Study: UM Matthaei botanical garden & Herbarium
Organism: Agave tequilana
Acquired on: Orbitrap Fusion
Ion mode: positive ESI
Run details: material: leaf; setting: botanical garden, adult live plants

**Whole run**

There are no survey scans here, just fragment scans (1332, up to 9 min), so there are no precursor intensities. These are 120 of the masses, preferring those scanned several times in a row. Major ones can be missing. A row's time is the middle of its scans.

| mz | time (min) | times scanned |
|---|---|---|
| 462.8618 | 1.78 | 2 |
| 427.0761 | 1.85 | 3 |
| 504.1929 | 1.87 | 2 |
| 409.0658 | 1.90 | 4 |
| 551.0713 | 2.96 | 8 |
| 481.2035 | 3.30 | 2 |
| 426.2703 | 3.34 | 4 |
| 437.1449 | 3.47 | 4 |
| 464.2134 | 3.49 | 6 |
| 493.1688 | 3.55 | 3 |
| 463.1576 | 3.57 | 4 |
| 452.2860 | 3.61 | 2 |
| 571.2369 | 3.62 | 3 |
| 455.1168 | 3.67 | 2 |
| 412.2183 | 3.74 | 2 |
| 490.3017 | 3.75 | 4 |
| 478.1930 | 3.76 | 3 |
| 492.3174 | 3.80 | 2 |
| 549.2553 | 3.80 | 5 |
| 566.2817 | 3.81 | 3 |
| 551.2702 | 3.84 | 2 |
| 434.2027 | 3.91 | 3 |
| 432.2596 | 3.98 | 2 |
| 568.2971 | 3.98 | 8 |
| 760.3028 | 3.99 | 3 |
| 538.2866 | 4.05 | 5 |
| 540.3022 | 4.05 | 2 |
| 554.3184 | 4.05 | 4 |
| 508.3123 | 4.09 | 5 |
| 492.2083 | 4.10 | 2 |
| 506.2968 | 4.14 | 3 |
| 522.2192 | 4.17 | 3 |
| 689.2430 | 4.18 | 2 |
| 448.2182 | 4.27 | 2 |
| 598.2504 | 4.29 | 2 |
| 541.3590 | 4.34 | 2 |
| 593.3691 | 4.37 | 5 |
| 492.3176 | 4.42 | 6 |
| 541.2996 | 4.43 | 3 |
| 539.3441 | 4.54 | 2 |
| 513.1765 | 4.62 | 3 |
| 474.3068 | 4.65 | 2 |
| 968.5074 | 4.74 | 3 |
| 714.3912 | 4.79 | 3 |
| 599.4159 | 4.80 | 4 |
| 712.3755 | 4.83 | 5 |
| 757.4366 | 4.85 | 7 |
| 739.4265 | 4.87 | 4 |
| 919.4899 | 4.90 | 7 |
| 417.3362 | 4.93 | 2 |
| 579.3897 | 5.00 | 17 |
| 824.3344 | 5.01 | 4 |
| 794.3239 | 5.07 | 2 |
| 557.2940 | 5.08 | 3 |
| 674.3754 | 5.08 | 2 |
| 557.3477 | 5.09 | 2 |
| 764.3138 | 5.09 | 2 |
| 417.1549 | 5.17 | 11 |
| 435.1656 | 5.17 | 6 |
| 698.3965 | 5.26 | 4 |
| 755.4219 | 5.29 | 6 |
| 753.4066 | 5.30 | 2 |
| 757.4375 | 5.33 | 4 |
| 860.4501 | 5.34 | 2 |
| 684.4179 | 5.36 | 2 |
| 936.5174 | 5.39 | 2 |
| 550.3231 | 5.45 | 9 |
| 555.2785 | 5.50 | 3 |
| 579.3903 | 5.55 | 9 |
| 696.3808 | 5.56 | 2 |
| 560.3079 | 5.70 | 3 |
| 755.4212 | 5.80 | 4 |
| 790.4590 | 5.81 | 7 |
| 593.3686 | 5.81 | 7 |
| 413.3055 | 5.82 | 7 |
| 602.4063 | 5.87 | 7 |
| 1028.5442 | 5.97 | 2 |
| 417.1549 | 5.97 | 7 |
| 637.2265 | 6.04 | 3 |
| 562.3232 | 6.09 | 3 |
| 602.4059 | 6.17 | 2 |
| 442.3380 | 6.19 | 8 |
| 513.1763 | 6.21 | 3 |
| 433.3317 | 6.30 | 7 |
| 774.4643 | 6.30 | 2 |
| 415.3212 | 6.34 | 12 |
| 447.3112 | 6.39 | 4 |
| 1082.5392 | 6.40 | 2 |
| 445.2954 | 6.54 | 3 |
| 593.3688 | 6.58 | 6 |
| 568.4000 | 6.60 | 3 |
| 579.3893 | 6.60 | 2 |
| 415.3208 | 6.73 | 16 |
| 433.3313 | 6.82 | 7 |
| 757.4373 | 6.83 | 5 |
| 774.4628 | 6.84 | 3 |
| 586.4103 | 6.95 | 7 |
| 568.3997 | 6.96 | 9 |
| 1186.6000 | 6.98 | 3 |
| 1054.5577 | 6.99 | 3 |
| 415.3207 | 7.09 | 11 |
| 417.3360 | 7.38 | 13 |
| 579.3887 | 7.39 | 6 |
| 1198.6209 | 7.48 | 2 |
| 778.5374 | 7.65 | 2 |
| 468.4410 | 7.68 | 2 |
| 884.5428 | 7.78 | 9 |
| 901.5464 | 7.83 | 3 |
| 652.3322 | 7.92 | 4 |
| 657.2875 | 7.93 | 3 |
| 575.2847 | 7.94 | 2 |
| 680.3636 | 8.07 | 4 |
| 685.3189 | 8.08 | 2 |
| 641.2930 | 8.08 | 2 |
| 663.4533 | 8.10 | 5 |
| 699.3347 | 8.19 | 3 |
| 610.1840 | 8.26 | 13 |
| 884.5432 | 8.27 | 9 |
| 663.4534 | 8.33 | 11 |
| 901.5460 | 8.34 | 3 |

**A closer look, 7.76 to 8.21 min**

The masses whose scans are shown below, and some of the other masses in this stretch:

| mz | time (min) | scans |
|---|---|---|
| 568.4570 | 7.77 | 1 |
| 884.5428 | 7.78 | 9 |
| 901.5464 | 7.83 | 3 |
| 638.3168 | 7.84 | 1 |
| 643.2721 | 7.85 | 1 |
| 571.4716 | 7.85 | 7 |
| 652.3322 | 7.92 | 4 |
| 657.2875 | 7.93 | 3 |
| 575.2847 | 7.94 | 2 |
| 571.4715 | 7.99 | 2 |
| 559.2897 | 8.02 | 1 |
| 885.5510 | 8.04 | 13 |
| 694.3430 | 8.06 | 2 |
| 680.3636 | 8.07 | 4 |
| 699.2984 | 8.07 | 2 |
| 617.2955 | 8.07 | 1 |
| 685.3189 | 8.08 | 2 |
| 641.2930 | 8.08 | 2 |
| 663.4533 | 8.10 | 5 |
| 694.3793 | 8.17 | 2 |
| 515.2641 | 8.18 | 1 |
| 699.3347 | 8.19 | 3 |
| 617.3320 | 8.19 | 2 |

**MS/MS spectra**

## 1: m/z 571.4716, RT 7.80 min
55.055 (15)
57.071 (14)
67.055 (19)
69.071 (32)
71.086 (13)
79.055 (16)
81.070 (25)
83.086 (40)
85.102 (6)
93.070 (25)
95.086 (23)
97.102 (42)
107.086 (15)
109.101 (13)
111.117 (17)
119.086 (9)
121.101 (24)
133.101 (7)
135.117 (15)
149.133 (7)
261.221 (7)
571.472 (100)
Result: Ion formula probably C37H63O4+.
Assigned peaks: 55.055 C4H7+ | 57.071 C4H9+ | 67.055 C5H7+ | 69.071 C5H9+ | 71.086 C5H11+ | 79.055 C6H7+ | 81.070 C6H9+ | 83.086 C6H11+ | 85.102 C6H13+ | 93.070 C7H9+ | 95.086 C7H11+ | 97.102 C7H13+ | 107.086 C8H11+ | 109.101 C8H13+ | 111.117 C8H15+ | 119.086 C9H11+ | 121.101 C9H13+ | 133.101 C10H13+ | 135.117 C10H15+ | 149.133 C11H17+ | 261.221 C18H29O+ | 571.472 precursor

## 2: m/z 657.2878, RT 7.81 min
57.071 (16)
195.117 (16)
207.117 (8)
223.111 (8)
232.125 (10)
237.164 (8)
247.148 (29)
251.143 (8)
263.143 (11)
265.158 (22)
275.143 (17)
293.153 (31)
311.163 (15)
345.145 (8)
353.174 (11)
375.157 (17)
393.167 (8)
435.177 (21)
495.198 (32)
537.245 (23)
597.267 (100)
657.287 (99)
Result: Precursor loses C2H4O2 to 597.267. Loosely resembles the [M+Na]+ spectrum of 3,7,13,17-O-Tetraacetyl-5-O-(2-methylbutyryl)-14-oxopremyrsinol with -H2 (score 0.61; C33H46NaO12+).

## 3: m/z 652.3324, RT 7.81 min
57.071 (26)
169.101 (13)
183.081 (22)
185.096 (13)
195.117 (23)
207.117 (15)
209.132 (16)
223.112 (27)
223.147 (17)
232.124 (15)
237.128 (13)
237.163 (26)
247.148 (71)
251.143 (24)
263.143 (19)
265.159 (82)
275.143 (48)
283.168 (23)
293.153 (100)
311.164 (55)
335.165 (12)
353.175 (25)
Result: Not annotated.

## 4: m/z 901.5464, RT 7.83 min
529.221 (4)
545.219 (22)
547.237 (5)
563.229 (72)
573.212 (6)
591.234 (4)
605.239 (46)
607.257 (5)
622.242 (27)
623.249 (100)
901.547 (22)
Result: Ion formula probably C55H73N4O7+.
Possible structures for C55H72N4O7 [M+H]+ (probability): C=CC1=C(C)C2=NC1=CC1=NC(=C(CC)C1=CO)C=c1[nH]c3c(c1C)C(=O)C(O)(C(=O)OC)C=3C1=NC(=C2)C(C)C1CCC(=O)OCC=C(C)CCCC(C)CCCC(C)CCCC(C)C, p=0.50 | other, p=0.50
Assigned peaks: 529.221 C32H33O7+ | 545.219 C33H29N4O4+ | 563.229 C33H31N4O5+ | 573.212 C34H29N4O5+ | 605.239 C35H33N4O6+ | 622.242 C35H34N4O7+• | 623.249 C35H35N4O7+ | 901.547 precursor

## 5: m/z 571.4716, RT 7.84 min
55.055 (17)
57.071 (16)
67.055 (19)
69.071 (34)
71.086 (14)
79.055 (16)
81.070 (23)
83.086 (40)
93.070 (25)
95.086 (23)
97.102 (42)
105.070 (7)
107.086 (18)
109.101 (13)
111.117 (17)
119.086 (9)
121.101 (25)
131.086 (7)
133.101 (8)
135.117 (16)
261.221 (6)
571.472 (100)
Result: Ion formula probably C37H63O4+.
Assigned peaks: 55.055 C4H7+ | 57.071 C4H9+ | 67.055 C5H7+ | 69.071 C5H9+ | 71.086 C5H11+ | 79.055 C6H7+ | 81.070 C6H9+ | 83.086 C6H11+ | 93.070 C7H9+ | 95.086 C7H11+ | 97.102 C7H13+ | 105.070 C8H9+ | 107.086 C8H11+ | 109.101 C8H13+ | 111.117 C8H15+ | 119.086 C9H11+ | 121.101 C9H13+ | 131.086 C10H11+ | 133.101 C10H13+ | 135.117 C10H15+ | 261.221 C18H29O+ | 571.472 precursor

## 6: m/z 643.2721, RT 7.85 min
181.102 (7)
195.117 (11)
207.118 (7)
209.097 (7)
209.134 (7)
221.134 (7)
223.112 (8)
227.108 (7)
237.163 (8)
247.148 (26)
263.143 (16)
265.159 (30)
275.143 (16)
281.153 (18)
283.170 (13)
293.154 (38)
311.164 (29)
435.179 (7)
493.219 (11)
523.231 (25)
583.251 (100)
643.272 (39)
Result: Ion formula probably C32H44NaO12+. A better scan would help confirm this.
Assigned peaks: 181.102 C14H13+ | 195.117 C15H15+ | 207.118 C16H15+ | 223.112 C16H15O+ | 227.108 C15H15O2+ | 247.148 C19H19+ | 263.143 C19H19O+ | 265.159 C19H21O+ | 275.143 C20H19O+ | 281.153 C19H21O2+ | 283.170 C19H23O2+ | 293.154 C20H21O2+ | 311.164 C20H23O3+ | 435.179 C24H28NaO6+ | 493.219 C27H34NaO7+ loss of C5H10O5 | 523.231 C28H36NaO8+ loss of C4H8O4 | 583.251 C30H40NaO10+ loss of C2H4O2 | 643.272 precursor

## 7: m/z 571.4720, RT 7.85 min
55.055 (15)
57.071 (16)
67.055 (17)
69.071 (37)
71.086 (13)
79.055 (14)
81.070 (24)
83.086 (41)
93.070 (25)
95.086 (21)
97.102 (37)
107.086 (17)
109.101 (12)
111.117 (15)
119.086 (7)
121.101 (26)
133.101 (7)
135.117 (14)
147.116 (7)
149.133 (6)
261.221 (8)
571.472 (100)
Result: Ion formula probably C37H63O4+.
Assigned peaks: 55.055 C4H7+ | 57.071 C4H9+ | 67.055 C5H7+ | 69.071 C5H9+ | 71.086 C5H11+ | 79.055 C6H7+ | 81.070 C6H9+ | 83.086 C6H11+ | 93.070 C7H9+ | 95.086 C7H11+ | 97.102 C7H13+ | 107.086 C8H11+ | 109.101 C8H13+ | 111.117 C8H15+ | 119.086 C9H11+ | 121.101 C9H13+ | 133.101 C10H13+ | 135.117 C10H15+ | 147.116 C11H15+ | 149.133 C11H17+ | 261.221 C18H29O+ | 571.472 precursor

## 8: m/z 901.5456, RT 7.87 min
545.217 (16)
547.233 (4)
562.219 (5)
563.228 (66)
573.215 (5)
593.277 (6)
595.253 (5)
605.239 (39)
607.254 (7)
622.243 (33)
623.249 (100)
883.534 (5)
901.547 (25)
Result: Ion formula probably C55H73N4O7+.
Possible structures for C55H72N4O7 [M+H]+ (probability): C=CC1=C(C)C2=NC1=CC1=NC(=C(CC)C1=CO)C=c1[nH]c3c(c1C)C(=O)C(O)(C(=O)OC)C=3C1=NC(=C2)C(C)C1CCC(=O)OCC=C(C)CCCC(C)CCCC(C)CCCC(C)C, p=0.50 | other, p=0.50
Assigned peaks: 545.217 C33H29N4O4+ | 547.233 C33H31N4O4+ | 563.228 C33H31N4O5+ | 605.239 C35H33N4O6+ | 607.254 C35H35N4O6+ | 622.243 C35H34N4O7+• | 623.249 C35H35N4O7+ | 883.534 C55H71N4O6+ loss of H2O | 901.547 precursor

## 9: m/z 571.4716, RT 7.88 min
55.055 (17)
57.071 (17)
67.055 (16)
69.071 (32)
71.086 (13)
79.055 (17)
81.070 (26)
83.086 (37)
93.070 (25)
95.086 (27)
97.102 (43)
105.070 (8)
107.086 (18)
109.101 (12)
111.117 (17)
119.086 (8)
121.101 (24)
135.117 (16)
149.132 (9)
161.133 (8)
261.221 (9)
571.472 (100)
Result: Ion formula probably C37H63O4+.
Assigned peaks: 55.055 C4H7+ | 57.071 C4H9+ | 67.055 C5H7+ | 69.071 C5H9+ | 71.086 C5H11+ | 79.055 C6H7+ | 81.070 C6H9+ | 83.086 C6H11+ | 93.070 C7H9+ | 95.086 C7H11+ | 97.102 C7H13+ | 105.070 C8H9+ | 107.086 C8H11+ | 109.101 C8H13+ | 111.117 C8H15+ | 119.086 C9H11+ | 121.101 C9H13+ | 135.117 C10H15+ | 149.132 C11H17+ | 161.133 C12H17+ | 261.221 C18H29O+ | 571.472 precursor

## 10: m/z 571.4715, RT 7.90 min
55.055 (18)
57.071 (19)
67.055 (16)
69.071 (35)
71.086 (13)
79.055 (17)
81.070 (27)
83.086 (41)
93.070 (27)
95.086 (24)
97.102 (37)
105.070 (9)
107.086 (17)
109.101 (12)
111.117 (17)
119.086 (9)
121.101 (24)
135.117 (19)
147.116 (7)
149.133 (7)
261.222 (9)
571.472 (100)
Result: Ion formula probably C37H63O4+.
Assigned peaks: 55.055 C4H7+ | 57.071 C4H9+ | 67.055 C5H7+ | 69.071 C5H9+ | 71.086 C5H11+ | 79.055 C6H7+ | 81.070 C6H9+ | 83.086 C6H11+ | 93.070 C7H9+ | 95.086 C7H11+ | 97.102 C7H13+ | 105.070 C8H9+ | 107.086 C8H11+ | 109.101 C8H13+ | 111.117 C8H15+ | 119.086 C9H11+ | 121.101 C9H13+ | 135.117 C10H15+ | 147.116 C11H15+ | 149.133 C11H17+ | 261.222 C18H29O+ | 571.472 precursor

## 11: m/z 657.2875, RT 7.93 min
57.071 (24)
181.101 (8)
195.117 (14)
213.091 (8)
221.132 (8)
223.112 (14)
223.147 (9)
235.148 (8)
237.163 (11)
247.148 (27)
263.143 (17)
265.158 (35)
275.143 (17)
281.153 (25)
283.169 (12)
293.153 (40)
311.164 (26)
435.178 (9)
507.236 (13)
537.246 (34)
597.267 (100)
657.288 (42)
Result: Precursor loses C2H4O2 to 597.267. Tentative formulas, best first: C33H46NaO12+, score 0.13.

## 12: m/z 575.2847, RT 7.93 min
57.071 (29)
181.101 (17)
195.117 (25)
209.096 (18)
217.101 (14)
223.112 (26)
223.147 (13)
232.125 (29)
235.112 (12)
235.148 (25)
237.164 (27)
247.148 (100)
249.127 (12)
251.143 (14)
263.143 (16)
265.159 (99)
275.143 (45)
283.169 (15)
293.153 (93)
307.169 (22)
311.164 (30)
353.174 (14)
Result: Tentative formulas, best first: C31H43O10+, score 0.26.

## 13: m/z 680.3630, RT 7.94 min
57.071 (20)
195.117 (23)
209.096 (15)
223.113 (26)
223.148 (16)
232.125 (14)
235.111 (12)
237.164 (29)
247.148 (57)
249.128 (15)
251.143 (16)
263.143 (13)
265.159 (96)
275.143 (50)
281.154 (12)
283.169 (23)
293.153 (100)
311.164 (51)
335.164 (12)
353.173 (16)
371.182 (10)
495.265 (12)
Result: Unknown.

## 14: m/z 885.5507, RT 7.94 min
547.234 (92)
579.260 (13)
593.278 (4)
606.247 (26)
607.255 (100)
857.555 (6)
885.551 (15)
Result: [M+H]+ of C55H72N4O6; a weak lead is Pheophytin-b, C=Cc1c(C)c2cc3nc(c4c5[nH]c(cc6nc(cc1[nH]2)C(C=O)=C6CC)c(C)c5C(=O)C4C(=O)OC)C(CCC(=O)OCC=C(C)CCCC(C)CCCC(C)CCCC(C)C)C3C or something close to it.
Assigned peaks: 547.234 C33H31N4O4+ | 579.260 C34H35N4O5+ | 606.247 C35H34N4O6+• | 607.255 C35H35N4O6+ | 857.555 C54H73N4O5+ loss of CO | 885.551 precursor

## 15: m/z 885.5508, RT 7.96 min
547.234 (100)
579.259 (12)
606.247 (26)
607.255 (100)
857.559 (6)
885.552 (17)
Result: [M+H]+ of C55H72N4O6; a weak lead is Pheophytin-b, C=Cc1c(C)c2cc3nc(c4c5[nH]c(cc6nc(cc1[nH]2)C(C=O)=C6CC)c(C)c5C(=O)C4C(=O)OC)C(CCC(=O)OCC=C(C)CCCC(C)CCCC(C)CCCC(C)C)C3C or something close to it.
Assigned peaks: 547.234 C33H31N4O4+ | 579.259 C34H35N4O5+ | 606.247 C35H34N4O6+• | 607.255 C35H35N4O6+ | 857.559 C54H73N4O5+ loss of CO | 885.552 precursor

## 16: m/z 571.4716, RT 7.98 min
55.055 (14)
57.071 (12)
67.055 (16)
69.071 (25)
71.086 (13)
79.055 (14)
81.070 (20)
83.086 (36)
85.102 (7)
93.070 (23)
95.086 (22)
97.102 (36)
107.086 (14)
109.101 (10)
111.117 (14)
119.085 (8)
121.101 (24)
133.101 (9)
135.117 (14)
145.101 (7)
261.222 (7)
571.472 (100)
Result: Ion formula probably C37H63O4+.
Assigned peaks: 55.055 C4H7+ | 57.071 C4H9+ | 67.055 C5H7+ | 69.071 C5H9+ | 71.086 C5H11+ | 79.055 C6H7+ | 81.070 C6H9+ | 83.086 C6H11+ | 85.102 C6H13+ | 93.070 C7H9+ | 95.086 C7H11+ | 97.102 C7H13+ | 107.086 C8H11+ | 109.101 C8H13+ | 111.117 C8H15+ | 119.085 C9H11+ | 121.101 C9H13+ | 133.101 C10H13+ | 135.117 C10H15+ | 145.101 C11H13+ | 571.472 precursor

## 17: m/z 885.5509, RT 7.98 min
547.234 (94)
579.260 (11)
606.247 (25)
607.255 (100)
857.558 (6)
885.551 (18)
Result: [M+H]+ of C55H72N4O6; a weak lead is Pheophytin-b, C=Cc1c(C)c2cc3nc(c4c5[nH]c(cc6nc(cc1[nH]2)C(C=O)=C6CC)c(C)c5C(=O)C4C(=O)OC)C(CCC(=O)OCC=C(C)CCCC(C)CCCC(C)CCCC(C)C)C3C or something close to it.
Assigned peaks: 547.234 C33H31N4O4+ | 579.260 C34H35N4O5+ | 606.247 C35H34N4O6+• | 607.255 C35H35N4O6+ | 857.558 C54H73N4O5+ loss of CO | 885.551 precursor

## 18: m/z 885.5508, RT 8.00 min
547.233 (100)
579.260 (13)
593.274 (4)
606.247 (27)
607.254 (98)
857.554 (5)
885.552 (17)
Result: [M+H]+ of C55H72N4O6; a weak lead is Pheophytin-b, C=Cc1c(C)c2cc3nc(c4c5[nH]c(cc6nc(cc1[nH]2)C(C=O)=C6CC)c(C)c5C(=O)C4C(=O)OC)C(CCC(=O)OCC=C(C)CCCC(C)CCCC(C)CCCC(C)C)C3C or something close to it.
Assigned peaks: 547.233 C33H31N4O4+ | 579.260 C34H35N4O5+ | 593.274 C35H37N4O5+ | 606.247 C35H34N4O6+• | 607.254 C35H35N4O6+ | 885.552 precursor

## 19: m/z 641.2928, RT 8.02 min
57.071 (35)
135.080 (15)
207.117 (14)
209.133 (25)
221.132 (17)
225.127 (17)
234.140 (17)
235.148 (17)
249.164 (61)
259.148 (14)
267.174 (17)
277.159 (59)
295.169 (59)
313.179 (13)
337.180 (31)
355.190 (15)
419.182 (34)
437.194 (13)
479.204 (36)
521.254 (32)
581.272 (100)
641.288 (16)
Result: Fragments with one fitting formula: 135.080 C9H11O+.

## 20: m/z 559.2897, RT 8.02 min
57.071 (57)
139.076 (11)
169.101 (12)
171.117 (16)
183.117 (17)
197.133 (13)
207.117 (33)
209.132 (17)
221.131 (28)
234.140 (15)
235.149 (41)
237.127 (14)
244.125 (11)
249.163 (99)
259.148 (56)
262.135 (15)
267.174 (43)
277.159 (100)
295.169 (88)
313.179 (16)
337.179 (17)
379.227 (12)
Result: Precursor loses C6H12O6 to 379.227. Fragments with one fitting formula: 171.117 C13H15+, 169.101 C13H13+, 139.076 C8H11O2+. Tentative formulas, best first: C31H43O9+, score 0.15.

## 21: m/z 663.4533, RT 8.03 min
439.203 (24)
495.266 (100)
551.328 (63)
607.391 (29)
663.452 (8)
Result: [M+H]+, C42H63O4P, P(=O)(Oc1ccc(C(C)(C)C)cc1C(C)(C)C)(Oc1ccc(C(C)(C)C)cc1C(C)(C)C)Oc1ccc(C(C)(C)C)cc1C(C)(C)C, Tris(2,4-di-tert-butylphenyl)phosphate [level 2] Stereochemistry is not determined.
Assigned peaks: 439.203 C26H32O4P+ | 495.266 C30H40O4P+ loss of C12H24 | 551.328 C34H48O4P+ loss of C8H16 | 607.391 C38H56O4P+ loss of C4H8 | 663.452 precursor

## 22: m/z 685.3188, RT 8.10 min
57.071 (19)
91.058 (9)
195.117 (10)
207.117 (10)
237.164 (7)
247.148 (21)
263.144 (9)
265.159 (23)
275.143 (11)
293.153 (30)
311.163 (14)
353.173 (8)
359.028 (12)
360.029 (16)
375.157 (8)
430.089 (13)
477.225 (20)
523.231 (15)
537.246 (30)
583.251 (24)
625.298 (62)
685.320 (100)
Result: Precursor loses C2H4O2 to 625.298.

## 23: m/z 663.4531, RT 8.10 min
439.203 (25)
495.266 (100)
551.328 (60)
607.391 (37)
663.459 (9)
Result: Tris(2,4-di-tert-butylphenyl)phosphate, C42H63O4P, [M+H]+, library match (level 2). SMILES CC(C)(C)c1ccc(OP(=O)(Oc2ccc(C(C)(C)C)cc2C(C)(C)C)Oc2ccc(C(C)(C)C)cc2C(C)(C)C)c(C(C)(C)C)c1.
Assigned peaks: 439.203 C26H32O4P+ | 495.266 C30H40O4P+ loss of C12H24 | 551.328 C34H48O4P+ loss of C8H16 | 607.391 C38H56O4P+ loss of C4H8 | 663.459 precursor

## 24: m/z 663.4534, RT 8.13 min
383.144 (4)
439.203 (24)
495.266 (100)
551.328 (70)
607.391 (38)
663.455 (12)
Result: [M+H]+ of Tris(2,4-di-tert-butylphenyl)phosphate (C42H63O4P); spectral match. CC(C)(C)c1ccc(OP(=O)(Oc2ccc(C(C)(C)C)cc2C(C)(C)C)Oc2ccc(C(C)(C)C)cc2C(C)(C)C)c(C(C)(C)C)c1 A positional isomer or stereoisomer could give the same spectrum.
Assigned peaks: 439.203 C26H32O4P+ | 495.266 C30H40O4P+ loss of C12H24 | 551.328 C34H48O4P+ loss of C8H16 | 607.391 C38H56O4P+ loss of C4H8 | 663.455 precursor

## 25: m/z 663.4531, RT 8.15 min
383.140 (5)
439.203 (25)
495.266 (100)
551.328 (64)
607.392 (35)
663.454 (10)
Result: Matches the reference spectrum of Tris(2,4-di-tert-butylphenyl)phosphate. Formula C42H63O4P, ion [M+H]+, structure CC(C)(C)c1ccc(OP(=O)(Oc2ccc(C(C)(C)C)cc2C(C)(C)C)Oc2ccc(C(C)(C)C)cc2C(C)(C)C)c(C(C)(C)C)c1. Stereochemistry is not determined.
Assigned peaks: 383.140 C22H24O4P+ | 439.203 C26H32O4P+ | 495.266 C30H40O4P+ loss of C12H24 | 551.328 C34H48O4P+ loss of C8H16 | 607.392 C38H56O4P+ loss of C4H8 | 663.454 precursor

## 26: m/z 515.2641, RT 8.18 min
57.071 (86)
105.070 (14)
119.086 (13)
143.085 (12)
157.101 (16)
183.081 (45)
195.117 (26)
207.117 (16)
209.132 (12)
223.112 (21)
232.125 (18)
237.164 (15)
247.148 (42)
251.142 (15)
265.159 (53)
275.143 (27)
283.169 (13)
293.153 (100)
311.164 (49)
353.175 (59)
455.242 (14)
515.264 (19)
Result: Ion formula probably C29H39O8+.
Assigned peaks: 57.071 C4H9+ | 105.070 C8H9+ | 119.086 C9H11+ | 143.085 C11H11+ | 157.101 C12H13+ | 183.081 C13H11O+ | 195.117 C15H15+ | 207.117 C16H15+ | 209.132 C16H17+ | 223.112 C16H15O+ | 232.125 C18H16+• | 237.164 C18H21+ | 247.148 C19H19+ | 251.142 C18H19O+ | 265.159 C19H21O+ | 275.143 C20H19O+ | 283.169 C19H23O2+ | 293.153 C20H21O2+ | 311.164 C20H23O3+ | 353.175 C22H25O4+ loss of C7H14O4 | 455.242 C27H35O6+ loss of C2H4O2 | 515.264 precursor

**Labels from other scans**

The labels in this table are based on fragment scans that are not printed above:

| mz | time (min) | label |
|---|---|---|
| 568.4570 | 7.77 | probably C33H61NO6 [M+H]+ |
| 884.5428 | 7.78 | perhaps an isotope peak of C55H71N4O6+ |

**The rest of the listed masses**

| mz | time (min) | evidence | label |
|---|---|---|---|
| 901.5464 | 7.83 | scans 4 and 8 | tentatively C55H73N4O7+ |
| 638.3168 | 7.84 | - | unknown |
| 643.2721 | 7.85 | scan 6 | tentatively C32H44NaO12+ |
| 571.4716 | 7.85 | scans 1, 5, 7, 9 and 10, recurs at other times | tentatively C37H63O4+ (perhaps background, or a peak's tail) |
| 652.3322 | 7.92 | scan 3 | unknown |
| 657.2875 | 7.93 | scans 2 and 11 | unknown |
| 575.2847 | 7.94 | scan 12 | unknown |
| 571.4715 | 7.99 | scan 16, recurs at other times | tentatively C37H63O4+ (perhaps background, or a peak's tail) |
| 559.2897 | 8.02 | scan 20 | unknown |
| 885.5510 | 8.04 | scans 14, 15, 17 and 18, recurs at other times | tentatively Pheophytin-b or an isomer, C55H72N4O6 [M+H]+ (perhaps background, or a peak's tail) |
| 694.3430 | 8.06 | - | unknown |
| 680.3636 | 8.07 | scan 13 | unknown |
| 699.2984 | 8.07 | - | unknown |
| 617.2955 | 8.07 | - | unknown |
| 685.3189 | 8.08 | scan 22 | unknown |
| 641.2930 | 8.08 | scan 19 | unknown |
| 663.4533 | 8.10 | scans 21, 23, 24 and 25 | putatively Tris(2,4-di-tert-butylphenyl)phosphate, C42H63O4P [M+H]+, usually a lab contaminant |
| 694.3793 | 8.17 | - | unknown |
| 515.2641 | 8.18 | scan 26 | tentatively C29H39O8+ |
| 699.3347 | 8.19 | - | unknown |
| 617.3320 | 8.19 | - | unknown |